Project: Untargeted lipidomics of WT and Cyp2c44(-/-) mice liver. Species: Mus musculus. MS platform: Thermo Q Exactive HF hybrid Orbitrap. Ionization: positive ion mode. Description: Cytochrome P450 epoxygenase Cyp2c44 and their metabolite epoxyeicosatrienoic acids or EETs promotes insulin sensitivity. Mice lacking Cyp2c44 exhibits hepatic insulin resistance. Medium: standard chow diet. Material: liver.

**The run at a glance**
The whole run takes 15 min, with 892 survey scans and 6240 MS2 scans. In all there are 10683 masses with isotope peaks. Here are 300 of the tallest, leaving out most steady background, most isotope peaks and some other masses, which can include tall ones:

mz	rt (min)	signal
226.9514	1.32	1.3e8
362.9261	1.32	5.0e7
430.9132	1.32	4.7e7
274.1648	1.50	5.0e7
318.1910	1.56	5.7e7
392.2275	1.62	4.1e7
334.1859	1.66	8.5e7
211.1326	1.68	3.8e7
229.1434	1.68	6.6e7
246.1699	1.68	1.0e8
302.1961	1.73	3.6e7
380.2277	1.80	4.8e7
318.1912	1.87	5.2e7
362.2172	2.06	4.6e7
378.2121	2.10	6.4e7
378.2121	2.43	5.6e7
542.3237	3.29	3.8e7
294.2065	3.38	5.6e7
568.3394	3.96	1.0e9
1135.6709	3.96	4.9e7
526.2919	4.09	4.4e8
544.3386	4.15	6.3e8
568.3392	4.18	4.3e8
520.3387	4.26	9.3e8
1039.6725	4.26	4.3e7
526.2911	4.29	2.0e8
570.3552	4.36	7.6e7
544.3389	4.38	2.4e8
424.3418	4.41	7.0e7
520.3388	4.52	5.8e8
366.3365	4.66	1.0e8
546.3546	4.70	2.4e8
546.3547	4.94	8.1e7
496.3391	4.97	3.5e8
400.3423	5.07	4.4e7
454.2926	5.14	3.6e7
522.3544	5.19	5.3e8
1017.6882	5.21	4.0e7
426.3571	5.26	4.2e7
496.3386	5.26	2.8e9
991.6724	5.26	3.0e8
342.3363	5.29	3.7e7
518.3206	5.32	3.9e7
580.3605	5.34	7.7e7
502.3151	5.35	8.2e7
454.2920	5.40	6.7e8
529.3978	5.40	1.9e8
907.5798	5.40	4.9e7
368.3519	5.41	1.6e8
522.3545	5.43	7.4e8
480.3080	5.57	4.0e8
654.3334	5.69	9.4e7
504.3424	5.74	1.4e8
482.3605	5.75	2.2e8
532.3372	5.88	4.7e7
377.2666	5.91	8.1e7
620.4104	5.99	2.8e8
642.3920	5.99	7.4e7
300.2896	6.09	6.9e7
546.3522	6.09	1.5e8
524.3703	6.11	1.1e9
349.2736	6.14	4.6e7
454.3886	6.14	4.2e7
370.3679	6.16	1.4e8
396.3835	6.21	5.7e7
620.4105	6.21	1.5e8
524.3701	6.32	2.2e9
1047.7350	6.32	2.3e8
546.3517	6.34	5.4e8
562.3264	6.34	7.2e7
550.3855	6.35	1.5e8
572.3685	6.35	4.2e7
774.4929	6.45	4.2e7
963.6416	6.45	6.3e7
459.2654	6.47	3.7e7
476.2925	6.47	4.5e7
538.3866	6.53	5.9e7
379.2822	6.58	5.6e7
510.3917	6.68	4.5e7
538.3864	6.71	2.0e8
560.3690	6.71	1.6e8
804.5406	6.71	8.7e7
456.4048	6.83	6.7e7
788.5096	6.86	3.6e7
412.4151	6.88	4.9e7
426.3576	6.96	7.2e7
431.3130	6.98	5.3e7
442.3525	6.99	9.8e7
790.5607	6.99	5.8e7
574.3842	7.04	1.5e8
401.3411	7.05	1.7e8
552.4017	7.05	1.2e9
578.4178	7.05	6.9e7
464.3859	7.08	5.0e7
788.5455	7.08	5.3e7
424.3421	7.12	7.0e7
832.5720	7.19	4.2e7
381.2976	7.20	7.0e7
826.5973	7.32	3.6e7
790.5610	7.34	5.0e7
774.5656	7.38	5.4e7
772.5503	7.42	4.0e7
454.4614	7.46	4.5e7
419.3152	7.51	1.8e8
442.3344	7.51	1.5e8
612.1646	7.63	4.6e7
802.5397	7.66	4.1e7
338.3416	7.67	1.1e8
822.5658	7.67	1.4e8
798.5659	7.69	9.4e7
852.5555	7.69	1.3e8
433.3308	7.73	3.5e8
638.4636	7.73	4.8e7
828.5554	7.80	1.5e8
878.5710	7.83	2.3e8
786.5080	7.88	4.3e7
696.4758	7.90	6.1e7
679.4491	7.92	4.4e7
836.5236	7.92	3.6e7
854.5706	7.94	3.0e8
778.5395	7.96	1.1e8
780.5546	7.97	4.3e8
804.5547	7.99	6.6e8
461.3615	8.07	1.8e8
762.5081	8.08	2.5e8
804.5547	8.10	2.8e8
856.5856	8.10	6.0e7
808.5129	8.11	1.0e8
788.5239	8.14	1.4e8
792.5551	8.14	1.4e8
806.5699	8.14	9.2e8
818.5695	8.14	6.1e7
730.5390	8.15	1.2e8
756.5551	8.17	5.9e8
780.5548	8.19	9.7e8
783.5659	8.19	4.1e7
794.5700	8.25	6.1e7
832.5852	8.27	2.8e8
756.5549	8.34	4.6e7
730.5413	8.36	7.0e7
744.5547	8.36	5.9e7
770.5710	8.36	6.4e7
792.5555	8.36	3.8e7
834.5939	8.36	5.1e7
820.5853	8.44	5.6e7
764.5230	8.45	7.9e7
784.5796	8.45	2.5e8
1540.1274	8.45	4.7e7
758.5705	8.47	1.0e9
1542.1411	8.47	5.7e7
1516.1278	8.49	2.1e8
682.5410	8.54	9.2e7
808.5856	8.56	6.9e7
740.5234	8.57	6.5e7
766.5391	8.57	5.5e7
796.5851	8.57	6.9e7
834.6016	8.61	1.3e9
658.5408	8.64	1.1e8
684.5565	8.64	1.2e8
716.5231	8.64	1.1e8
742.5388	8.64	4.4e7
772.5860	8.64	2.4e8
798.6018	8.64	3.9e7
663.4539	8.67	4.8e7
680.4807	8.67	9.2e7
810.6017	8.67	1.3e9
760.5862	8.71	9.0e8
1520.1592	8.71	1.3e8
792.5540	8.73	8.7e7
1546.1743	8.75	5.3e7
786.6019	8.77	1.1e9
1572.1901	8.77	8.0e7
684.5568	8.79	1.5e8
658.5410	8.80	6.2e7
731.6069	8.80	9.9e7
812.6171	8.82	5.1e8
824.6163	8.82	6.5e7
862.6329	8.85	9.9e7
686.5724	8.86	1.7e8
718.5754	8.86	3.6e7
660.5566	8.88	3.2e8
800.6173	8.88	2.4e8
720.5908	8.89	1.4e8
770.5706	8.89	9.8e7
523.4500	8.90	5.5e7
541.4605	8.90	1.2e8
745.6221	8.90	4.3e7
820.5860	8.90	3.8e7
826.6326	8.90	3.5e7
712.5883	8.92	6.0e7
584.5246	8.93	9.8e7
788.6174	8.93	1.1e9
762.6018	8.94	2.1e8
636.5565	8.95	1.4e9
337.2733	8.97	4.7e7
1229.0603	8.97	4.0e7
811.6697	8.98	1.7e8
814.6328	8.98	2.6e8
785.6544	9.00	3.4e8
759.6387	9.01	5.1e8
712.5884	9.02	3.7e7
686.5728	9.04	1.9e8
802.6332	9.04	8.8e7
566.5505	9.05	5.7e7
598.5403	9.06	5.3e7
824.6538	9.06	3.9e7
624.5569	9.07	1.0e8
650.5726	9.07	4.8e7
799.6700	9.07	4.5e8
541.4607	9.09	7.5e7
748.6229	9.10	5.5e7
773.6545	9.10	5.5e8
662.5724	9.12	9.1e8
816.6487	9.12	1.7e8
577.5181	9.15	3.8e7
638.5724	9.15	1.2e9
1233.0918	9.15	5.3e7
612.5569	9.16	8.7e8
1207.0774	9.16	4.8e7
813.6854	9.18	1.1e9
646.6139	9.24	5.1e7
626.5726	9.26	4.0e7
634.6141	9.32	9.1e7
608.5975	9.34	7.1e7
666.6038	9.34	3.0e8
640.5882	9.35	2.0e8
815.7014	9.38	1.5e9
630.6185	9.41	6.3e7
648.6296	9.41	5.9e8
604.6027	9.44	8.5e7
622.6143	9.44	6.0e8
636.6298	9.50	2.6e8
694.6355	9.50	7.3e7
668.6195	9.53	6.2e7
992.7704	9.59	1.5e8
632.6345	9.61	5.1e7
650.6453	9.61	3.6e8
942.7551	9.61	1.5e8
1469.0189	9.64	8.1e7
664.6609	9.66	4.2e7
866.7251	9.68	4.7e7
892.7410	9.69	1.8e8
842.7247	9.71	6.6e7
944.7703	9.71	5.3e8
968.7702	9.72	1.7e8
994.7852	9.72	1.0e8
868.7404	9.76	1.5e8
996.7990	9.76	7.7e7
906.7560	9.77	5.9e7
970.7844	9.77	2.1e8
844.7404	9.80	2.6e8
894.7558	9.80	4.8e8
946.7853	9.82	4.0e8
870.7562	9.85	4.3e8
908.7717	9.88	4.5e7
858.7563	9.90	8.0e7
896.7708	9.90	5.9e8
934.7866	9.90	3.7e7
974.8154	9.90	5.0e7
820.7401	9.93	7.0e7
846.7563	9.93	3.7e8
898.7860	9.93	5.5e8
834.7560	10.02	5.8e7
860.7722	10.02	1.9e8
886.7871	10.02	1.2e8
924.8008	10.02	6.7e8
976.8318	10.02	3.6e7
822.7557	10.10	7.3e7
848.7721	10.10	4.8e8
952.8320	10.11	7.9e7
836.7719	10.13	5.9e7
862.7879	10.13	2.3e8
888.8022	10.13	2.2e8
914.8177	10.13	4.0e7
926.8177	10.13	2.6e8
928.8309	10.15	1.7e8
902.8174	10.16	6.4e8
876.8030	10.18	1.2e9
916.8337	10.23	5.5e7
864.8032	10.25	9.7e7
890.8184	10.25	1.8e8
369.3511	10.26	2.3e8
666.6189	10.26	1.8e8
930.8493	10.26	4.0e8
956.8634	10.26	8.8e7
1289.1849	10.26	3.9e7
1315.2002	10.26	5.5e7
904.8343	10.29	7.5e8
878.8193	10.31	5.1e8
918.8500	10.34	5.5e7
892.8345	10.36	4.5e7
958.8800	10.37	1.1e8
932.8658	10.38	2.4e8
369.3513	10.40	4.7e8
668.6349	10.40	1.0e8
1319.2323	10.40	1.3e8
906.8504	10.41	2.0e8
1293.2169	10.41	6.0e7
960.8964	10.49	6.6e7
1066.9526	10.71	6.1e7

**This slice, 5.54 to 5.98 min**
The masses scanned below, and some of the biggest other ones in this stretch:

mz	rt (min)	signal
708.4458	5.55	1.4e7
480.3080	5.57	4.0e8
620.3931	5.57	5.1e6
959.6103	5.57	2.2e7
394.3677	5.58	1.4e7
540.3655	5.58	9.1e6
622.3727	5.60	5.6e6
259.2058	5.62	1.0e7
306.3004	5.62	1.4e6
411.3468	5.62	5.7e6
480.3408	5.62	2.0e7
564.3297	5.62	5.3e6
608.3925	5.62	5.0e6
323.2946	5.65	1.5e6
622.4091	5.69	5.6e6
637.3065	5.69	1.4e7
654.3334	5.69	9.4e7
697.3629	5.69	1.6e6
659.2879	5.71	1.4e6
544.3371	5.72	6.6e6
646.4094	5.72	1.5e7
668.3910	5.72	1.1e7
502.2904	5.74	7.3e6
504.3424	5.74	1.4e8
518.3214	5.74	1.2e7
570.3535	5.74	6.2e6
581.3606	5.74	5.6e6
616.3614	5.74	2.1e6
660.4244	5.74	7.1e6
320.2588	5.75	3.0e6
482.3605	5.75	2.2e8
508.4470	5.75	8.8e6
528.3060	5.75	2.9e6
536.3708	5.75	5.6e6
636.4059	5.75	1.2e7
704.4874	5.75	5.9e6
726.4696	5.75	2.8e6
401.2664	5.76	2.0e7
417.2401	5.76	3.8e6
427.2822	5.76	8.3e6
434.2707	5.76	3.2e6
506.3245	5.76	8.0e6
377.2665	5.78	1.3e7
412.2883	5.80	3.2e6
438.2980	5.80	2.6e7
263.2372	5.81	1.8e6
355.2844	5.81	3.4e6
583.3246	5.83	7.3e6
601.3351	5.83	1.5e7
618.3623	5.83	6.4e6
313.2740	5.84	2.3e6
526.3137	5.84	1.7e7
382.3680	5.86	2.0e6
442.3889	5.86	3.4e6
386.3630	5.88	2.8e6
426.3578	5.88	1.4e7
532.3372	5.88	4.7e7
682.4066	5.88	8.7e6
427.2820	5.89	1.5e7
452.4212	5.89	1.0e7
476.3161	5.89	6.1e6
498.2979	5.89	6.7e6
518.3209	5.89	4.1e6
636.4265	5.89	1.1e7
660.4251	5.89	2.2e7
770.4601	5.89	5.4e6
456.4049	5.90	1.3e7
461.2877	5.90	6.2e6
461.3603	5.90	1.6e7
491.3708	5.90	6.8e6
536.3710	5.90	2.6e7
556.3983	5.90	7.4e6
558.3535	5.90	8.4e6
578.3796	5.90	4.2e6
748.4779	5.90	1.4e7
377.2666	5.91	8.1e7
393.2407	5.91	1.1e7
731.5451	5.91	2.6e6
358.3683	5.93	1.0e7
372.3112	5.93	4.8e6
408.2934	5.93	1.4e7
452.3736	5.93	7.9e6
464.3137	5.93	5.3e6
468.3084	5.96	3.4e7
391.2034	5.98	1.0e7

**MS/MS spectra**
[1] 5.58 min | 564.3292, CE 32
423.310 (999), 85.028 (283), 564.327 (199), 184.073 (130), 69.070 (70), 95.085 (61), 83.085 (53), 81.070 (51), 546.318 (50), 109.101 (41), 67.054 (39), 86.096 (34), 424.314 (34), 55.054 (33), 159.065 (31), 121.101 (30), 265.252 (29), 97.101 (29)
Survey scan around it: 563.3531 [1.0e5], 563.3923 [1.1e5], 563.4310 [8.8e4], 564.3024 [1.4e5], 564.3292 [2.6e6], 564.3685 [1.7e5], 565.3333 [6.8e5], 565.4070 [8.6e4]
Composition C27H51NO9P+; not identified further. Likely class: Glycerophospholipids.
Peaks: 564.327: precursor; 546.318: C27H49NO8P+ loss of H2O; 423.310: C25H43O5+; 184.073: C5H15NO4P+; 109.101: C8H13+; 95.085: C7H11+; 85.028: C4H5O2+; 83.085: C6H11+; 81.070: C6H9+; 69.070: C5H9+

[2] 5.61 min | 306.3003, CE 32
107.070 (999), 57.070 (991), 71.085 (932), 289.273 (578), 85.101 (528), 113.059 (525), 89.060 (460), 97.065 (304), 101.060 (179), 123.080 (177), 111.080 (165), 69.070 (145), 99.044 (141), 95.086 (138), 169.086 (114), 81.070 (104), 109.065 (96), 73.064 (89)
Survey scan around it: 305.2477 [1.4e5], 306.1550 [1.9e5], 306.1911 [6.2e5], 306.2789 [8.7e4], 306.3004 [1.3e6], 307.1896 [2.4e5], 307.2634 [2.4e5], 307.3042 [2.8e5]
Likely formula C17H36O3 ([M+NH4]+, ion C17H40NO3+).
Peaks: 289.273: C17H37O3+ loss of NH3; 111.080: C7H11O+; 107.070: C4H11O3+; 101.060: C5H9O2+; 97.065: C6H9O+; 95.086: C7H11+; 85.101: C6H13+; 81.070: C6H9+; 73.064: C4H9O+; 71.085: C5H11+; 69.070: C5H9+; 57.070: C4H9+
Candidates for C17H36O3 [M+NH4]+, with the chance of each: 2-(2-tridecoxyethoxy)ethanol, CCCCCCCCCCCCCOCCOCCO, p=0.16; none of these, p=0.84

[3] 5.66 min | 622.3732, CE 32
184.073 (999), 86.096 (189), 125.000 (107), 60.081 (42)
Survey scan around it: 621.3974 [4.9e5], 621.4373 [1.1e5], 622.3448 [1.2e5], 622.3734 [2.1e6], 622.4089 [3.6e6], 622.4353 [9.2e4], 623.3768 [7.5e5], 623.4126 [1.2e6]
Composition C30H57NO10P+; not identified further. Likely class: Glycerophospholipids.
Peaks: 184.073: C5H15NO4P+; 125.000: C2H6O4P+; 86.096: C5H12N+; 60.081: C3H10N+

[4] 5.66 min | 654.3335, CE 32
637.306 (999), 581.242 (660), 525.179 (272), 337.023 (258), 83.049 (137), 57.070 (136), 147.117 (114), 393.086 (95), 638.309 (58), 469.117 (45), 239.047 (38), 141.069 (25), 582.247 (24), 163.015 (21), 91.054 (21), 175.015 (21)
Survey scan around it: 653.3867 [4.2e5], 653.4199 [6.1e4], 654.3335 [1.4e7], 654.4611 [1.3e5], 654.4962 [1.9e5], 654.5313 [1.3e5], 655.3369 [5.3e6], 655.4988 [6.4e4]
[M+NH4]+ of C33H50O8P2; best candidate, uncertain: CC(C)(C)c1ccc(OP2(=O)OCC3(CO2)COP(=O)(Oc2ccc(C(C)(C)C)cc2C(C)(C)C)OC3)c(C(C)(C)C)c1. Likely class: Organic phosphoric acids and derivatives.
Peaks: 637.306: C33H51O8P2+ loss of NH3; 581.242: C29H43O8P2+ loss of C4H11N; 525.179: C25H35O8P2+; 469.117: C21H27O8P2+; 393.086: C15H23O8P2+; 337.023: C11H15O8P2+; 147.117: C11H15+; 83.049: C5H7O+; 57.070: C4H9+
Candidates for C33H50O8P2 [M+NH4]+, with the chance of each: CC(C)(C)c1ccc(OP2(=O)OCC3(CO2)COP(=O)(Oc2ccc(C(C)(C)C)cc2C(C)(C)C)OC3)c(C(C)(C)C)c1, p=0.65; none of these, p=0.35

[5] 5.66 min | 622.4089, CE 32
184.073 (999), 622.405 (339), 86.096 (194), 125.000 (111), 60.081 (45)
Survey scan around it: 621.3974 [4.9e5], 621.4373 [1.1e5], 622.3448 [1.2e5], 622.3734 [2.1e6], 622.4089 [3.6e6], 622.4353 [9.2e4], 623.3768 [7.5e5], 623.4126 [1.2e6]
Likely formula C31H61NO9P ([M]+, ion C31H61NO9P+). Likely class: Glycerophospholipids.
Peaks: 622.405: precursor; 184.073: C5H15NO4P+; 125.000: C2H6O4P+; 86.096: C5H12N+; 60.081: C3H10N+

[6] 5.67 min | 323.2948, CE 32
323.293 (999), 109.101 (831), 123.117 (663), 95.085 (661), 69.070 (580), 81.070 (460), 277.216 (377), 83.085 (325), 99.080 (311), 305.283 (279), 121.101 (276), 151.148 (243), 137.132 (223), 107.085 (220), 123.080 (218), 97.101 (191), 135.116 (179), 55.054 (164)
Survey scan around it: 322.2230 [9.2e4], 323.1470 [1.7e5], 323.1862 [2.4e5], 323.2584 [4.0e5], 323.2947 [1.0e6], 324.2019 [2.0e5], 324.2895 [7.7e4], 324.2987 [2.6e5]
Composition C21H39O2+; not identified further.
Peaks: 323.293: precursor; 305.283: C21H37O+ loss of H2O; 151.148: C11H19+; 137.132: C10H17+; 135.116: C10H15+; 109.101: C8H13+; 107.085: C8H11+; 99.080: C6H11O+; 97.101: C7H13+; 95.085: C7H11+; 83.085: C6H11+; 81.070: C6H9+; 69.070: C5H9+; 55.054: C4H7+

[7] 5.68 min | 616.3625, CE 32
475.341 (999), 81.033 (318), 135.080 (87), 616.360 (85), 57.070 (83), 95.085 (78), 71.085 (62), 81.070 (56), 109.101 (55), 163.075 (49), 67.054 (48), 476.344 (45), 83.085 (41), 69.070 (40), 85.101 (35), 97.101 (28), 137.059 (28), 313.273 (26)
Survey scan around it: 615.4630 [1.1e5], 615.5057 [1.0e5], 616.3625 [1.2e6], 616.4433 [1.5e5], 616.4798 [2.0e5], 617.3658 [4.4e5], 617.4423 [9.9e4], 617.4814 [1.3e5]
Composition C31H55NO9P+; not identified further. Likely class: Glycerophospholipids.
Peaks: 616.360: precursor; 475.341: C29H47O5+; 163.075: C10H11O2+; 135.080: C9H11O+; 109.101: C8H13+; 95.085: C7H11+; 83.085: C6H11+; 81.070: C6H9+; 81.033: C5H5O+; 71.085: C5H11+; 69.070: C5H9+; 67.054: C5H7+; 57.070: C4H9+

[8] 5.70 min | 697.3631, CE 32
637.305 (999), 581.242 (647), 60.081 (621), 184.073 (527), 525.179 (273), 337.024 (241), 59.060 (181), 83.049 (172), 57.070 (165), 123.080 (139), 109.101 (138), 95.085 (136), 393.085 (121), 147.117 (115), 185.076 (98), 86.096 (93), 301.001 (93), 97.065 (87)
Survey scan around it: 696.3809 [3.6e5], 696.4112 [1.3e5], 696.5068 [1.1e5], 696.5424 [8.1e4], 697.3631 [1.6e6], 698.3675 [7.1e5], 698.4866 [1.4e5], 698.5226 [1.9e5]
By mass alone: 147.117 C11H15+, 109.101 C8H13+, 95.085 C7H11+, 86.096 C5H12N+, 60.081 C3H10N+, 59.060 C2H7N2+, 57.070 C4H9+.

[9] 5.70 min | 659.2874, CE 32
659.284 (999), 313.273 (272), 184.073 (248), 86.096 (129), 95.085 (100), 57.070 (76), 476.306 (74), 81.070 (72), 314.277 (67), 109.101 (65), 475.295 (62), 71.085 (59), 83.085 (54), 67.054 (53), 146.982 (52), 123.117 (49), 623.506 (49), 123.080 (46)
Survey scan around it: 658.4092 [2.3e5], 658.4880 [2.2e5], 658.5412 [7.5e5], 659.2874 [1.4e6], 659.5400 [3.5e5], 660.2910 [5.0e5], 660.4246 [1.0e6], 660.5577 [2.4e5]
Comes out with scan 4, and together they fit one molecule, C33H50O8P2, as [M+NH4]+ there and [M+Na]+ here. From this scan alone: By mass alone: 109.101 C8H13+, 95.085 C7H11+, 86.096 C5H12N+, 83.085 C6H11+, 81.070 C6H9+, 71.085 C5H11+, 67.054 C5H7+, 57.070 C4H9+.

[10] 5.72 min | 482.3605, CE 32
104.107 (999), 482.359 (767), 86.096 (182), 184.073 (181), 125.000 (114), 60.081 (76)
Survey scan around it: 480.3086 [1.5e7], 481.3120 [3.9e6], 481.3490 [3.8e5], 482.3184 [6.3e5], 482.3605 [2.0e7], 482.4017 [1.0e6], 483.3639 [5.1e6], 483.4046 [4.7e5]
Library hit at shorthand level: LPC O-16:0 | C24H52NO6P | [M+H]+. Compound class: ether lysophosphatidylcholine.
Peaks: 482.359: precursor; 184.073: C5H15NO4P+; 125.000: C2H6O4P+; 104.107: C5H14NO+; 86.096: C5H12N+; 60.081: C3H10N+

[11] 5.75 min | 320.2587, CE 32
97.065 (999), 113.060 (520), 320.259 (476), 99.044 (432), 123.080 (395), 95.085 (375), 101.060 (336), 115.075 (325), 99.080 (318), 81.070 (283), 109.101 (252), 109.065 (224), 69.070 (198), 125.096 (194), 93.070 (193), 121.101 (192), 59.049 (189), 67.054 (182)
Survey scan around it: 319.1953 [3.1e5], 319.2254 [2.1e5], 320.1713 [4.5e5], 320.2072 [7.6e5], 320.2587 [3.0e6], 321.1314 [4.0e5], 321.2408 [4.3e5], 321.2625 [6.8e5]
Composition C20H34NO2+; not identified further.
Peaks: 320.259: precursor; 125.096: C8H13O+; 115.075: C6H11O2+; 113.060: C6H9O2+; 109.101: C8H13+; 109.065: C7H9O+; 101.060: C5H9O2+; 99.080: C6H11O+; 99.044: C5H7O2+; 97.065: C6H9O+; 95.085: C7H11+; 93.070: C7H9+; 81.070: C6H9+; 69.070: C5H9+; 67.054: C5H7+; 59.049: C3H7O+

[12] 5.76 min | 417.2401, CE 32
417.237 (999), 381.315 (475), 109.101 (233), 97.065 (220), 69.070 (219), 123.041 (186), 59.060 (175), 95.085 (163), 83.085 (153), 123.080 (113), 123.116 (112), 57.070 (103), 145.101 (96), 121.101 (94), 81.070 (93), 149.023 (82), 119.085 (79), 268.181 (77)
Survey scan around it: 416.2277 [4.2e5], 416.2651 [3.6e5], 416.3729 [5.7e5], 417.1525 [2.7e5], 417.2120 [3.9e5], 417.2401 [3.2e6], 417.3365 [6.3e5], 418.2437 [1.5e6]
Composition C23H38KO4+; not identified further. This ion alone may not settle the call.
Peaks: 417.237: precursor; 149.023: C8H5O3+; 145.101: C11H13+; 119.085: C9H11+; 109.101: C8H13+; 97.065: C6H9O+; 95.085: C7H11+; 83.085: C6H11+; 81.070: C6H9+; 69.070: C5H9+; 57.070: C4H9+

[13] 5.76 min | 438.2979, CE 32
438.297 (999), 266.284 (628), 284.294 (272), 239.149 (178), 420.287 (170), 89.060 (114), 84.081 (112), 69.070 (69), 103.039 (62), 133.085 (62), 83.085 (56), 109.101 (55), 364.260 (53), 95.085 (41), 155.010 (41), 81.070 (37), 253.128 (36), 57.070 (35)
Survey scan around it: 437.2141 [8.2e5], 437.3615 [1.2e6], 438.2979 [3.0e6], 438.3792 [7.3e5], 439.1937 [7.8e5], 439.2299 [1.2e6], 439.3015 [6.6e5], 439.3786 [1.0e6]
[M+H]+ of C21H44NO6P. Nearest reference: LPE O-16:1; the fit is partial. Compound class: ether lysophosphatidylethanolamine.
Peaks: 438.297: precursor; 420.287: C21H43NO5P+ loss of H2O; 364.260: C18H39NO4P+ loss of C3H6O2; 284.294: C18H38NO+; 266.284: C18H36N+; 155.010: C3H8O5P+; 95.085: C7H11+; 84.081: C5H10N+; 83.085: C6H11+; 81.070: C6H9+

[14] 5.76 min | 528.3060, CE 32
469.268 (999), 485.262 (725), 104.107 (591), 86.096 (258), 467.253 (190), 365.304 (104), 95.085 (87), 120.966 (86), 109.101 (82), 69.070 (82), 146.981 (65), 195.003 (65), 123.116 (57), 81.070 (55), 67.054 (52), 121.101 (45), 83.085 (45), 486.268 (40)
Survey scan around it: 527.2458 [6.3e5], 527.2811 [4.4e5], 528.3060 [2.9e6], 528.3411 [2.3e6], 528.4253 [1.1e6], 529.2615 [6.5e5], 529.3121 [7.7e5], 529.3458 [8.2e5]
Tentatively the lipid LPC 17:2 (C25H48NO7P, [M+Na]+). This ion alone may not settle the call. The spectrum may be mixed.
Peaks: 485.262: C23H43NaO7P+ loss of C2H5N; 467.253: C23H41NaO6P+ loss of C2H7NO; 195.003: C3H9NaO6P+; 146.981: C2H5NaO4P+; 109.101: C8H13+; 104.107: C5H14NO+; 95.085: C7H11+; 86.096: C5H12N+; 83.085: C6H11+; 81.070: C6H9+; 69.070: C5H9+; 67.054: C5H7+

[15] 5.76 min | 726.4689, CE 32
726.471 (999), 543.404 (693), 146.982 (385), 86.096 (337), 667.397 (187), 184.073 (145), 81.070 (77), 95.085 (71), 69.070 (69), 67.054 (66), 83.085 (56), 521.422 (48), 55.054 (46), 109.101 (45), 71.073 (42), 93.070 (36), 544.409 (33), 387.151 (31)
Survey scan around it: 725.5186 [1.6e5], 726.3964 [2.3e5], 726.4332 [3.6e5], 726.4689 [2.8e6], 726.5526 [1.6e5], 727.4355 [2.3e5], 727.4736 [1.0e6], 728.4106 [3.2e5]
Precursor loses C3H9N to 667.397. By mass alone: 109.101 C8H13+, 95.085 C7H11+, 93.070 C7H9+, 86.096 C5H12N+, 83.085 C6H11+, 81.070 C6H9+, 69.070 C5H9+, 67.054 C5H7+, 55.054 C4H7+. Candidate ion formulas, none certain: C37H70NNaO9P+ 0.19.

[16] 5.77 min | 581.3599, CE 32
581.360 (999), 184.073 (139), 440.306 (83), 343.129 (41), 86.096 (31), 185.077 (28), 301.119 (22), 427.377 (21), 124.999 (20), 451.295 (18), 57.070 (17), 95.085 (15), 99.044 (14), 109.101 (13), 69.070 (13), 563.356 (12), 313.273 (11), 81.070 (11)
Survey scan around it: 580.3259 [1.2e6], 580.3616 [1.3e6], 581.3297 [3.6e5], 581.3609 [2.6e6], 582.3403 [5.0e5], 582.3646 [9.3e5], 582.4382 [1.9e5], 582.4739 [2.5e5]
By mass alone: 109.101 C8H13+, 95.085 C7H11+, 86.096 C5H12N+, 81.070 C6H9+, 69.070 C5H9+, 57.070 C4H9+.

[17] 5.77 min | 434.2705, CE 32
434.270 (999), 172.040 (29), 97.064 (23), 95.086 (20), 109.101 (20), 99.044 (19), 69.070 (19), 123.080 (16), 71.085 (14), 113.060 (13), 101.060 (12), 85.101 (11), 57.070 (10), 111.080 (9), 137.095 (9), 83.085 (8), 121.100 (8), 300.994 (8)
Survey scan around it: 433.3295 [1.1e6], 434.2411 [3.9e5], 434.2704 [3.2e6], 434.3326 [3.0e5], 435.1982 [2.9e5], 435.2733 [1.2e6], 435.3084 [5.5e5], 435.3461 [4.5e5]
Tentatively the lipid FA 18:2 amide of methionine (C23H41NO3S, [M+Na]+). This ion alone may not settle the call.
Peaks: 434.270: precursor; 137.095: C9H13O+; 113.060: C6H9O2+; 111.080: C7H11O+; 109.101: C8H13+; 101.060: C5H9O2+; 99.044: C5H7O2+; 97.064: C6H9O+; 95.086: C7H11+; 85.101: C6H13+; 83.085: C6H11+; 71.085: C5H11+; 69.070: C5H9+; 57.070: C4H9+

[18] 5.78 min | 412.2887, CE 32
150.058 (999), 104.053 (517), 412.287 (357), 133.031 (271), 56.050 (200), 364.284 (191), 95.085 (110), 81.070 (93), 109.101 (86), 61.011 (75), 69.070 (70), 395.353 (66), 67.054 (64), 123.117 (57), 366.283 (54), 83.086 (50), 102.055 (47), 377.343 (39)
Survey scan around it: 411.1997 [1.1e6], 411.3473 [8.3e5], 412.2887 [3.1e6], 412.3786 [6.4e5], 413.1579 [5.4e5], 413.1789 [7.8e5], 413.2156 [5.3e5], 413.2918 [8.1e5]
FA 18:2 amide of methionine, C23H41NO3S, [M+H]+ (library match). Belongs to N-acyl amide.
Peaks: 412.287: precursor; 366.283: C22H40NOS+ loss of CH2O2; 364.284: C22H38NO3+ loss of CH4S; 150.058: C5H12NO2S+; 133.031: C5H9O2S+; 109.101: C8H13+; 104.053: C4H10NS+; 102.055: C4H8NO2+; 95.085: C7H11+; 83.086: C6H11+; 81.070: C6H9+; 69.070: C5H9+; 67.054: C5H7+; 61.011: C2H5S+; 56.050: C3H6N+

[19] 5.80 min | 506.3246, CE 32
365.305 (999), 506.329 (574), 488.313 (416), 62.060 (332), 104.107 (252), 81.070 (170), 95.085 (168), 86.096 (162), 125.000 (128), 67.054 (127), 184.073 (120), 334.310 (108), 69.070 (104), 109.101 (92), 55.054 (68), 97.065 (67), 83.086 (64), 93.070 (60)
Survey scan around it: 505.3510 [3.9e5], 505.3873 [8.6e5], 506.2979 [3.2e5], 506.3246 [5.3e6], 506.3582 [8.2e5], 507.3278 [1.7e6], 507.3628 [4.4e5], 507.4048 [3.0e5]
Appears at about the same time as scan 14, and the two masses fit one molecule, C25H48NO7P, as [M+Na]+ there and [M+H]+ here. That would make the ion C25H49NO7P+.
Peaks: 506.329: precursor; 488.313: C25H47NO6P+ loss of H2O; 365.305: C23H41O3+; 334.310: C22H40NO+; 184.073: C5H15NO4P+; 125.000: C2H6O4P+; 109.101: C8H13+; 104.107: C5H14NO+; 97.065: C6H9O+; 95.085: C7H11+; 93.070: C7H9+; 86.096: C5H12N+; 83.086: C6H11+; 81.070: C6H9+; 69.070: C5H9+; 67.054: C5H7+; 62.060: C2H8NO+; 55.054: C4H7+

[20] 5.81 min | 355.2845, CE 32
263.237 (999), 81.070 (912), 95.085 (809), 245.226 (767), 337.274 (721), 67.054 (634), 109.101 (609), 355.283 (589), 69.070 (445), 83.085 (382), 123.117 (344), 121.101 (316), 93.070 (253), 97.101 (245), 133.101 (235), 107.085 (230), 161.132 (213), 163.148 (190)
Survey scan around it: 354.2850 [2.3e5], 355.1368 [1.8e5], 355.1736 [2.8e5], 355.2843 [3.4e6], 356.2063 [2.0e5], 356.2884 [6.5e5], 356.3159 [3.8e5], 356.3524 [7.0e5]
Composition C21H39O4+; not identified further.
Peaks: 355.283: precursor; 337.274: C21H37O3+ loss of H2O; 263.237: C18H31O+ loss of C3H8O3; 245.226: C18H29+; 163.148: C12H19+; 161.132: C12H17+; 133.101: C10H13+; 109.101: C8H13+; 107.085: C8H11+; 97.101: C7H13+; 95.085: C7H11+; 93.070: C7H9+; 83.085: C6H11+; 81.070: C6H9+; 69.070: C5H9+; 67.054: C5H7+

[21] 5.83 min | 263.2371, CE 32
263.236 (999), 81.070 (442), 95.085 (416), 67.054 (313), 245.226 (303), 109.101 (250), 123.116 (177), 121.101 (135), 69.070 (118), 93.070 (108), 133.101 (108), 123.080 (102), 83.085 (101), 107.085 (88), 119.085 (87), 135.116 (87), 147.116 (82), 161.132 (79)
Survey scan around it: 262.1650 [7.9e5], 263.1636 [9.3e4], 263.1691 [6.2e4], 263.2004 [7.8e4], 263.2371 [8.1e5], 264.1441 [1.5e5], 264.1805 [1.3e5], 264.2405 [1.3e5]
Appears at about the same time as scan 20, which has this ion among its fragments, so it may be a piece formed before the scan. Without that clue: Composition C18H31O+; not identified further. Likely class: Fatty Acyls.
Peaks: 263.236: precursor; 245.226: C18H29+ loss of H2O; 161.132: C12H17+; 147.116: C11H15+; 135.116: C10H15+; 133.101: C10H13+; 119.085: C9H11+; 109.101: C8H13+; 107.085: C8H11+; 95.085: C7H11+; 93.070: C7H9+; 83.085: C6H11+; 81.070: C6H9+; 69.070: C5H9+; 67.054: C5H7+

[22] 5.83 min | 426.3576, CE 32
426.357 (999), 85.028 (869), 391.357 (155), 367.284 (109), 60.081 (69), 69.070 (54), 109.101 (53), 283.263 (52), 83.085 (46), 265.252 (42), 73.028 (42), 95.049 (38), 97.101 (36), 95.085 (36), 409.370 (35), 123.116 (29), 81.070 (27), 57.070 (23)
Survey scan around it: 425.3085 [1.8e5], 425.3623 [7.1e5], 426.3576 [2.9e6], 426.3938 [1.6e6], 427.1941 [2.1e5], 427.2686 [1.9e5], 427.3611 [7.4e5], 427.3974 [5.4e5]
Fragments are those of a acylcarnitine. Mass fits CAR 18:1, C25H47NO4, as [M+H]+.
Peaks: 426.357: precursor; 367.284: C22H39O4+ loss of C3H9N; 283.263: C18H35O2+; 265.252: C18H33O+; 109.101: C8H13+; 97.101: C7H13+; 95.085: C7H11+; 95.049: C6H7O+; 85.028: C4H5O2+; 83.085: C6H11+; 73.028: C3H5O2+; 69.070: C5H9+; 60.081: C3H10N+

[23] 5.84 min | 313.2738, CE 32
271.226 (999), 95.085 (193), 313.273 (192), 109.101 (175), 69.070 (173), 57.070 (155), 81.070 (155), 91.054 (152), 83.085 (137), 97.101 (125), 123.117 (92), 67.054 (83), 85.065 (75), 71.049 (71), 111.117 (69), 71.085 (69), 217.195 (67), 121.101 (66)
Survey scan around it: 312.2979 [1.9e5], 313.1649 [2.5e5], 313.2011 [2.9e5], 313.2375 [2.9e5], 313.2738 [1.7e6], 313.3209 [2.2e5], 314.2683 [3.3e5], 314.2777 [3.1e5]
Composition C19H37O3+; not identified further. May be an in-source fragment.
Peaks: 313.273: precursor; 271.226: C16H31O3+ loss of C3H6; 217.195: C16H25+; 111.117: C8H15+; 109.101: C8H13+; 97.101: C7H13+; 95.085: C7H11+; 91.054: C7H7+; 85.065: C5H9O+; 83.085: C6H11+; 81.070: C6H9+; 71.085: C5H11+; 71.049: C4H7O+; 69.070: C5H9+; 67.054: C5H7+; 57.070: C4H9+

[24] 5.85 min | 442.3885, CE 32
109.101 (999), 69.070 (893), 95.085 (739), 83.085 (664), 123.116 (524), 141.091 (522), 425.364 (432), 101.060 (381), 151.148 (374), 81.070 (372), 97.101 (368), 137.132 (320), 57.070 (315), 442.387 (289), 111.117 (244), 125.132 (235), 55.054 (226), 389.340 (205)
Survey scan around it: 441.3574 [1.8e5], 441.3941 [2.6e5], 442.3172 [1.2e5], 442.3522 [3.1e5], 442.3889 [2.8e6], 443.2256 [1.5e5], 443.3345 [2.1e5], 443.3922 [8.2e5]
Composition C26H52NO4+; not identified further.
Peaks: 442.387: precursor; 425.364: C26H49O4+ loss of NH3; 389.340: C26H45O2+ loss of 2 H2O + NH3; 151.148: C11H19+; 141.091: C8H13O2+; 137.132: C10H17+; 125.132: C9H17+; 111.117: C8H15+; 109.101: C8H13+; 101.060: C5H9O2+; 97.101: C7H13+; 95.085: C7H11+; 83.085: C6H11+; 81.070: C6H9+; 69.070: C5H9+; 57.070: C4H9+; 55.054: C4H7+

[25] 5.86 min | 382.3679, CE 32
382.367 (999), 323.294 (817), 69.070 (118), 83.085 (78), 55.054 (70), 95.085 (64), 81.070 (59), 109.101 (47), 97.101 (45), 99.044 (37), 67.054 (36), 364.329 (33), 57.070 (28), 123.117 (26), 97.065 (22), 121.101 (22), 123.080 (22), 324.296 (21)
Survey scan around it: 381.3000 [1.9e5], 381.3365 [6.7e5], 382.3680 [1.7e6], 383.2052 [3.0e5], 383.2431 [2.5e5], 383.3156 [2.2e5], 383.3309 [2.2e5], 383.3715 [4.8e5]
Likely formula C24H48NO2 ([M]+, ion C24H48NO2+). Likely class: Organonitrogen compounds.
Peaks: 382.367: precursor; 323.294: C21H39O2+ loss of C3H9N; 109.101: C8H13+; 99.044: C5H7O2+; 97.101: C7H13+; 95.085: C7H11+; 83.085: C6H11+; 81.070: C6H9+; 69.070: C5H9+; 67.054: C5H7+; 55.054: C4H7+

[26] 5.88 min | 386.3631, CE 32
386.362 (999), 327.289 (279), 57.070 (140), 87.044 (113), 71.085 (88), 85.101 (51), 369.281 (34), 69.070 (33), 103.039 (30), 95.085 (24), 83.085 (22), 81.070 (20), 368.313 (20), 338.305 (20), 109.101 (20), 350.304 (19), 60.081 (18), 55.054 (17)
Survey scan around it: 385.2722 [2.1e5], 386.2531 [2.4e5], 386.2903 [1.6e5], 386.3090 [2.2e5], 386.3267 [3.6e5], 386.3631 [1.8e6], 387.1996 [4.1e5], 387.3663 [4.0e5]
Composition C23H48NO3+; not identified further.
Peaks: 386.362: precursor; 338.305: C21H40NO2+; 327.289: C20H39O3+ loss of C3H9N; 109.101: C8H13+; 103.039: C4H7O3+; 95.085: C7H11+; 87.044: C4H7O2+; 85.101: C6H13+; 83.085: C6H11+; 81.070: C6H9+; 71.085: C5H11+; 69.070: C5H9+; 60.081: C3H10N+; 57.070: C4H9+; 55.054: C4H7+

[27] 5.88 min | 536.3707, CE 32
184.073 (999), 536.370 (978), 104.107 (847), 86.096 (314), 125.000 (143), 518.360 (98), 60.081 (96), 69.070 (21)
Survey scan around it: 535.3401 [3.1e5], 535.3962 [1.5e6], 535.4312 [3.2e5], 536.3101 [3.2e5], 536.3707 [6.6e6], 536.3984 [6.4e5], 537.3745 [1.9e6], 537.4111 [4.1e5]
Fragments are those of a lysophosphatidylcholine. Mass fits LPC 19:1, C27H54NO7P, as [M+H]+.
Peaks: 536.370: precursor; 518.360: C27H53NO6P+ loss of H2O; 184.073: C5H15NO4P+; 125.000: C2H6O4P+; 104.107: C5H14NO+; 86.096: C5H12N+; 60.081: C3H10N+

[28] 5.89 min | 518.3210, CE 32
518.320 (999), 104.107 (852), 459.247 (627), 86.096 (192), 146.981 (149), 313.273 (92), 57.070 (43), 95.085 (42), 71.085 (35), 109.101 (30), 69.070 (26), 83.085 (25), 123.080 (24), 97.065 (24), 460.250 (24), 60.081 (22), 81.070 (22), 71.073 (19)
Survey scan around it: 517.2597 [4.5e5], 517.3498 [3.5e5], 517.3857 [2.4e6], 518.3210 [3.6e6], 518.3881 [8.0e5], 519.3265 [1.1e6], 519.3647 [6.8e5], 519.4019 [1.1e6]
Lipid LPC 16:0 (C24H50NO7P, [M+Na]+), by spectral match. The spectrum gives chain length, not branching or attachment site. Class: lysophosphatidylcholine.
Peaks: 518.320: precursor; 459.247: C21H41NaO7P+ loss of C3H9N; 313.273: C19H37O3+; 146.981: C2H5NaO4P+; 109.101: C8H13+; 104.107: C5H14NO+; 95.085: C7H11+; 86.096: C5H12N+; 83.085: C6H11+; 81.070: C6H9+; 71.085: C5H11+; 69.070: C5H9+; 60.081: C3H10N+; 57.070: C4H9+

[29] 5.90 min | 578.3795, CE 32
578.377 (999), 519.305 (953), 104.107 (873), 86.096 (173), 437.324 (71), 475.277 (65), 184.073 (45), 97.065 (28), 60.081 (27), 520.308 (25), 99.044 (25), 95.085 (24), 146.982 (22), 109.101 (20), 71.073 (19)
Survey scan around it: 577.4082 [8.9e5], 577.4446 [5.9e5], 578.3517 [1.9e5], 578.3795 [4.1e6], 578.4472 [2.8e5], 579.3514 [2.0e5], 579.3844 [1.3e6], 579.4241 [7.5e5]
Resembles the [M+Na]+ spectrum of LPC O-18:0 (m/z 532.3737); the precursor differs by +CH2O2. (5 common, 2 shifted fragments) Ion C27H58NNaO8P+, neutral C27H58NO8P. The scaffold is a hypothesis.
Peaks: 578.377: precursor; 519.305: C24H49NaO8P+ loss of C3H9N; 146.982: C2H5NaO4P+; 104.107: C5H14NO+; 86.096: C5H12N+; 60.081: C3H10N+

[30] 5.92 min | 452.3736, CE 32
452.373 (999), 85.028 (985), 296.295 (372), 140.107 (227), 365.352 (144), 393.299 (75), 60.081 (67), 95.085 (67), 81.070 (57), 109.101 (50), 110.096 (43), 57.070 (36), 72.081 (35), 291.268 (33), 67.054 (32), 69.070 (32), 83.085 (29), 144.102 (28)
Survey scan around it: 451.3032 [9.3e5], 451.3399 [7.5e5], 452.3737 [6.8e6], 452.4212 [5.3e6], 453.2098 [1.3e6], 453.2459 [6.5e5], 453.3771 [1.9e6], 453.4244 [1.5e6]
Lipid: CAR 20:2 (C27H49NO4, [M+H]+).
Peaks: 452.373: precursor; 393.299: C24H41O4+ loss of C3H9N; 296.295: C19H38NO+; 140.107: C8H14NO+; 110.096: C7H12N+; 109.101: C8H13+; 95.085: C7H11+; 85.028: C4H5O2+; 81.070: C6H9+; 60.081: C3H10N+

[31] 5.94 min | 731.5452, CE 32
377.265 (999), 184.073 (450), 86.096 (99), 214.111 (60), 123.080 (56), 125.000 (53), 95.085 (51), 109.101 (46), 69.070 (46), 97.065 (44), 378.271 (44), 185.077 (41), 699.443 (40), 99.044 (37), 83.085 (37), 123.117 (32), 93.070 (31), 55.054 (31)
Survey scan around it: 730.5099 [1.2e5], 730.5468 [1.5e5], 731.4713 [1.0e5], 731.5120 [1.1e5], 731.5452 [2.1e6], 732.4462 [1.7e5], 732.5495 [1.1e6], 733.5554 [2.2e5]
By mass alone: 95.085 C7H11+, 86.096 C5H12N+.

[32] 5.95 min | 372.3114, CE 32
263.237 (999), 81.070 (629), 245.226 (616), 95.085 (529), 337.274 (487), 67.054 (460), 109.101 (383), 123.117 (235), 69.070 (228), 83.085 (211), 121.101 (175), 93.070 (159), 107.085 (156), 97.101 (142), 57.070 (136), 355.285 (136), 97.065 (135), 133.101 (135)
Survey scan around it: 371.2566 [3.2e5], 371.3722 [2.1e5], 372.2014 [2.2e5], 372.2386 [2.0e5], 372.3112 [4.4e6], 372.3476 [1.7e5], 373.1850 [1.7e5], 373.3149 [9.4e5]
C21H38O4, [M+NH4]+: MG 18:2 or an isomer (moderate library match). Belongs to monoacylglycerol.
Peaks: 337.274: C21H37O3+ loss of H2O + NH3; 263.237: C18H31O+; 245.226: C18H29+; 133.101: C10H13+; 109.101: C8H13+; 107.085: C8H11+; 97.101: C7H13+; 97.065: C6H9O+; 95.085: C7H11+; 93.070: C7H9+; 83.085: C6H11+; 81.070: C6H9+

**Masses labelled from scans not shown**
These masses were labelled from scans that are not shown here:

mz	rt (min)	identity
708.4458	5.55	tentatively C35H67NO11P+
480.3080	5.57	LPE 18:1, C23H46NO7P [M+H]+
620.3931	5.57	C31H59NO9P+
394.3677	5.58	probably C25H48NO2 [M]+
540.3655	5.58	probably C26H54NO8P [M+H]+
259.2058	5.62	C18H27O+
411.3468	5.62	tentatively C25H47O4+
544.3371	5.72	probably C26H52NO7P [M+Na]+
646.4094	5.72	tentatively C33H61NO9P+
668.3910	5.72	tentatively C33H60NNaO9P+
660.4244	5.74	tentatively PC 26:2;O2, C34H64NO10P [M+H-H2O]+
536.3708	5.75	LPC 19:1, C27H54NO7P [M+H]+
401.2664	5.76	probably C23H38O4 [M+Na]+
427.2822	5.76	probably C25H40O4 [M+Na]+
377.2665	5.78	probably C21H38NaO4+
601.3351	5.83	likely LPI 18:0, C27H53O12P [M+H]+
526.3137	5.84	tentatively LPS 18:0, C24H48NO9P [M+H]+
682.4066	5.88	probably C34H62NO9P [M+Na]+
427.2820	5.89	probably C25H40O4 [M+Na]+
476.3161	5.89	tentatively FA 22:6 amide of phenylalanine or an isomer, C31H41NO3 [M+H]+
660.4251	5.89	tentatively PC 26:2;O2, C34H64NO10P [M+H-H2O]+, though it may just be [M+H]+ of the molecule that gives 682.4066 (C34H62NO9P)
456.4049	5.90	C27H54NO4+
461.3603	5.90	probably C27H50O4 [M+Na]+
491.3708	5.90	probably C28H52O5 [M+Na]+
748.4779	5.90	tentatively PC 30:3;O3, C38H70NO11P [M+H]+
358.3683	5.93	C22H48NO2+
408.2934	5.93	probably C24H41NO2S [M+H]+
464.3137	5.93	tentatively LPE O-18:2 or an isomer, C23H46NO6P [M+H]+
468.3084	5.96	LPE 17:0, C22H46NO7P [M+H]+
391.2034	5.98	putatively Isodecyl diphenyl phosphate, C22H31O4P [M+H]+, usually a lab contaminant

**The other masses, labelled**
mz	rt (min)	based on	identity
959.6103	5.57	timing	probably [2M+H]+ of the molecule that gives 480.3080 (LPE 18:1)
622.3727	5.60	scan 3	C30H57NO10P+
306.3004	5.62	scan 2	probably C17H36O3 [M+NH4]+
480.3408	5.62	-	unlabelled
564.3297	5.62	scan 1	C27H51NO9P+
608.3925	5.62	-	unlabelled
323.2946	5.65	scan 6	C21H39O2+
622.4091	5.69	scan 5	probably C31H61NO9P [M]+
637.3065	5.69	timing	probably [M+H]+ of the molecule that gives 654.3334 (C33H50O8P2), usually a lab contaminant
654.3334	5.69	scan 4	tentatively CC(C)(C)c1ccc(OP2(=O)OCC3(CO2)COP(=O)(Oc2ccc(C(C)(C)C)cc2C(C)(C)C)OC3)c(C(C)(C)C)c1, C33H50O8P2 [M+NH4]+, usually a lab contaminant
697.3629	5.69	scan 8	unlabelled
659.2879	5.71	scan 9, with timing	probably [M+Na]+ of the molecule that gives 654.3334 (C33H50O8P2), usually a lab contaminant
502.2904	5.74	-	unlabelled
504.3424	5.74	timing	probably [M+Na]+ of the molecule that gives 482.3605 (putatively LPC O-16:0)
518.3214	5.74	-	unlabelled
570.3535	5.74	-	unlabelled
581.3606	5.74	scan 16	unlabelled
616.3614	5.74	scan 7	C31H55NO9P+
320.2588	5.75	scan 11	C20H34NO2+
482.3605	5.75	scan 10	putatively LPC O-16:0, C24H52NO6P [M+H]+
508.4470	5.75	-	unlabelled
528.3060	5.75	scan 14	tentatively LPC 17:2, C25H48NO7P [M+Na]+ (the spectrum may be mixed)
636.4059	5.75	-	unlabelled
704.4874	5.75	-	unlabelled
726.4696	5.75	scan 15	unlabelled
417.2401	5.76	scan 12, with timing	probably [M+K]+ of the molecule that gives 401.2664 (C23H38O4)
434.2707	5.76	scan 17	tentatively FA 18:2 amide of methionine, C23H41NO3S [M+Na]+
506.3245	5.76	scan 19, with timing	probably [M+H]+ of the molecule that gives 528.3060 (tentatively LPC 17:2)
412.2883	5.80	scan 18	putatively FA 18:2 amide of methionine, C23H41NO3S [M+H]+
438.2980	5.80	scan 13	tentatively LPE O-16:1 or an isomer, C21H44NO6P [M+H]+
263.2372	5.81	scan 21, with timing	C18H31O+, probably an in-source fragment of the molecule that gives 355.2844 (C21H39O4+)
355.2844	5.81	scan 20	C21H39O4+
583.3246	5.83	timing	probably [M+H-H2O]+ of the molecule that gives 601.3351 (likely LPI 18:0)
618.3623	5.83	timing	probably [M+NH4]+ of the molecule that gives 601.3351 (likely LPI 18:0)
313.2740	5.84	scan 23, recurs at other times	C19H37O3+ (perhaps background, or a peak's tail)
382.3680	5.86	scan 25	probably C24H48NO2 [M]+
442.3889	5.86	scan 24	C26H52NO4+
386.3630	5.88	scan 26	C23H48NO3+
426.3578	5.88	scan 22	CAR 18:1, C25H47NO4 [M+H]+
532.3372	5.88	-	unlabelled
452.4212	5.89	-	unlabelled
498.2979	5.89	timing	probably [M+Na]+ of the molecule that gives 476.3161 (tentatively FA 22:6 amide of phenylalanine or an isomer)
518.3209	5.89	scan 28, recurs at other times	putatively LPC 16:0, C24H50NO7P [M+Na]+ (perhaps background, or a peak's tail)
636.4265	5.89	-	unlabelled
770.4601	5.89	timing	probably [M+Na]+ of the molecule that gives 748.4779 (tentatively PC 30:3;O3)
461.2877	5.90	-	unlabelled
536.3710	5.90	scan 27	LPC 19:1, C27H54NO7P [M+H]+
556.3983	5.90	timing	probably [M+H]+ of the molecule that gives 578.3796 (C27H58NO8P)
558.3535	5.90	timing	probably [M+Na]+ of the molecule that gives 536.3710 (LPC 19:1)
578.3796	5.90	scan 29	probably C27H58NO8P [M+Na]+
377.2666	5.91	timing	probably [M+Na]+ of the molecule that gives 372.3112 (tentatively MG 18:2 or an isomer)
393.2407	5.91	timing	probably [M+K]+ of the molecule that gives 372.3112 (tentatively MG 18:2 or an isomer)
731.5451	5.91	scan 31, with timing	probably [2M+Na]+ of the molecule that gives 372.3112 (tentatively MG 18:2 or an isomer)
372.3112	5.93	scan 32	tentatively MG 18:2 or an isomer, C21H38O4 [M+NH4]+
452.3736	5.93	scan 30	CAR 20:2, C27H49NO4 [M+H]+

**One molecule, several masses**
- At 5.57 min, 2 masses probably come from one molecule, LPE 18:1 (C23H46NO7P): 480.3080 [M+H]+ and 959.6103 [2M+H]+.
- At 5.69 min, 3 masses probably come from one molecule, tentatively CC(C)(C)c1ccc(OP2(=O)OCC3(CO2)COP(=O)(Oc2ccc(C(C)(C)C)cc2C(C)(C)C)OC3)c(C(C)(C)C)c1 (C33H50O8P2), usually a lab contaminant: 654.3334 [M+NH4]+, 637.3065 [M+H]+ and 659.2879 [M+Na]+.
- At 5.75 min, 2 masses probably come from one molecule, putatively LPC O-16:0 (C24H52NO6P): 482.3605 [M+H]+ and 504.3424 [M+Na]+.
- At 5.75 min, 2 masses probably come from one molecule, tentatively LPC 17:2 (C25H48NO7P): 528.3060 [M+Na]+ and 506.3245 [M+H]+.
- At 5.76 min, 2 masses probably come from one molecule, C23H38O4: 401.2664 [M+Na]+ and 417.2401 [M+K]+.
- At 5.83 min, 3 masses probably come from one molecule, likely LPI 18:0 (C27H53O12P): 601.3351 [M+H]+, 618.3623 [M+NH4]+ and 583.3246 [M+H-H2O]+.
- At 5.89 min, 2 masses probably come from one molecule, tentatively FA 22:6 amide of phenylalanine or an isomer (C31H41NO3): 476.3161 [M+H]+ and 498.2979 [M+Na]+.
- At 5.90 min, 2 masses probably come from one molecule, LPC 19:1 (C27H54NO7P): 536.3710 [M+H]+ and 558.3535 [M+Na]+.
- At 5.90 min, 2 masses probably come from one molecule, tentatively PC 30:3;O3 (C38H70NO11P): 748.4779 [M+H]+ and 770.4601 [M+Na]+.
- At 5.90 min, 2 masses probably come from one molecule, C27H58NO8P: 578.3796 [M+Na]+ and 556.3983 [M+H]+.
- At 5.93 min, 4 masses probably come from one molecule, tentatively MG 18:2 or an isomer (C21H38O4): 372.3112 [M+NH4]+, 377.2666 [M+Na]+, 393.2407 [M+K]+ and 731.5451 [2M+Na]+.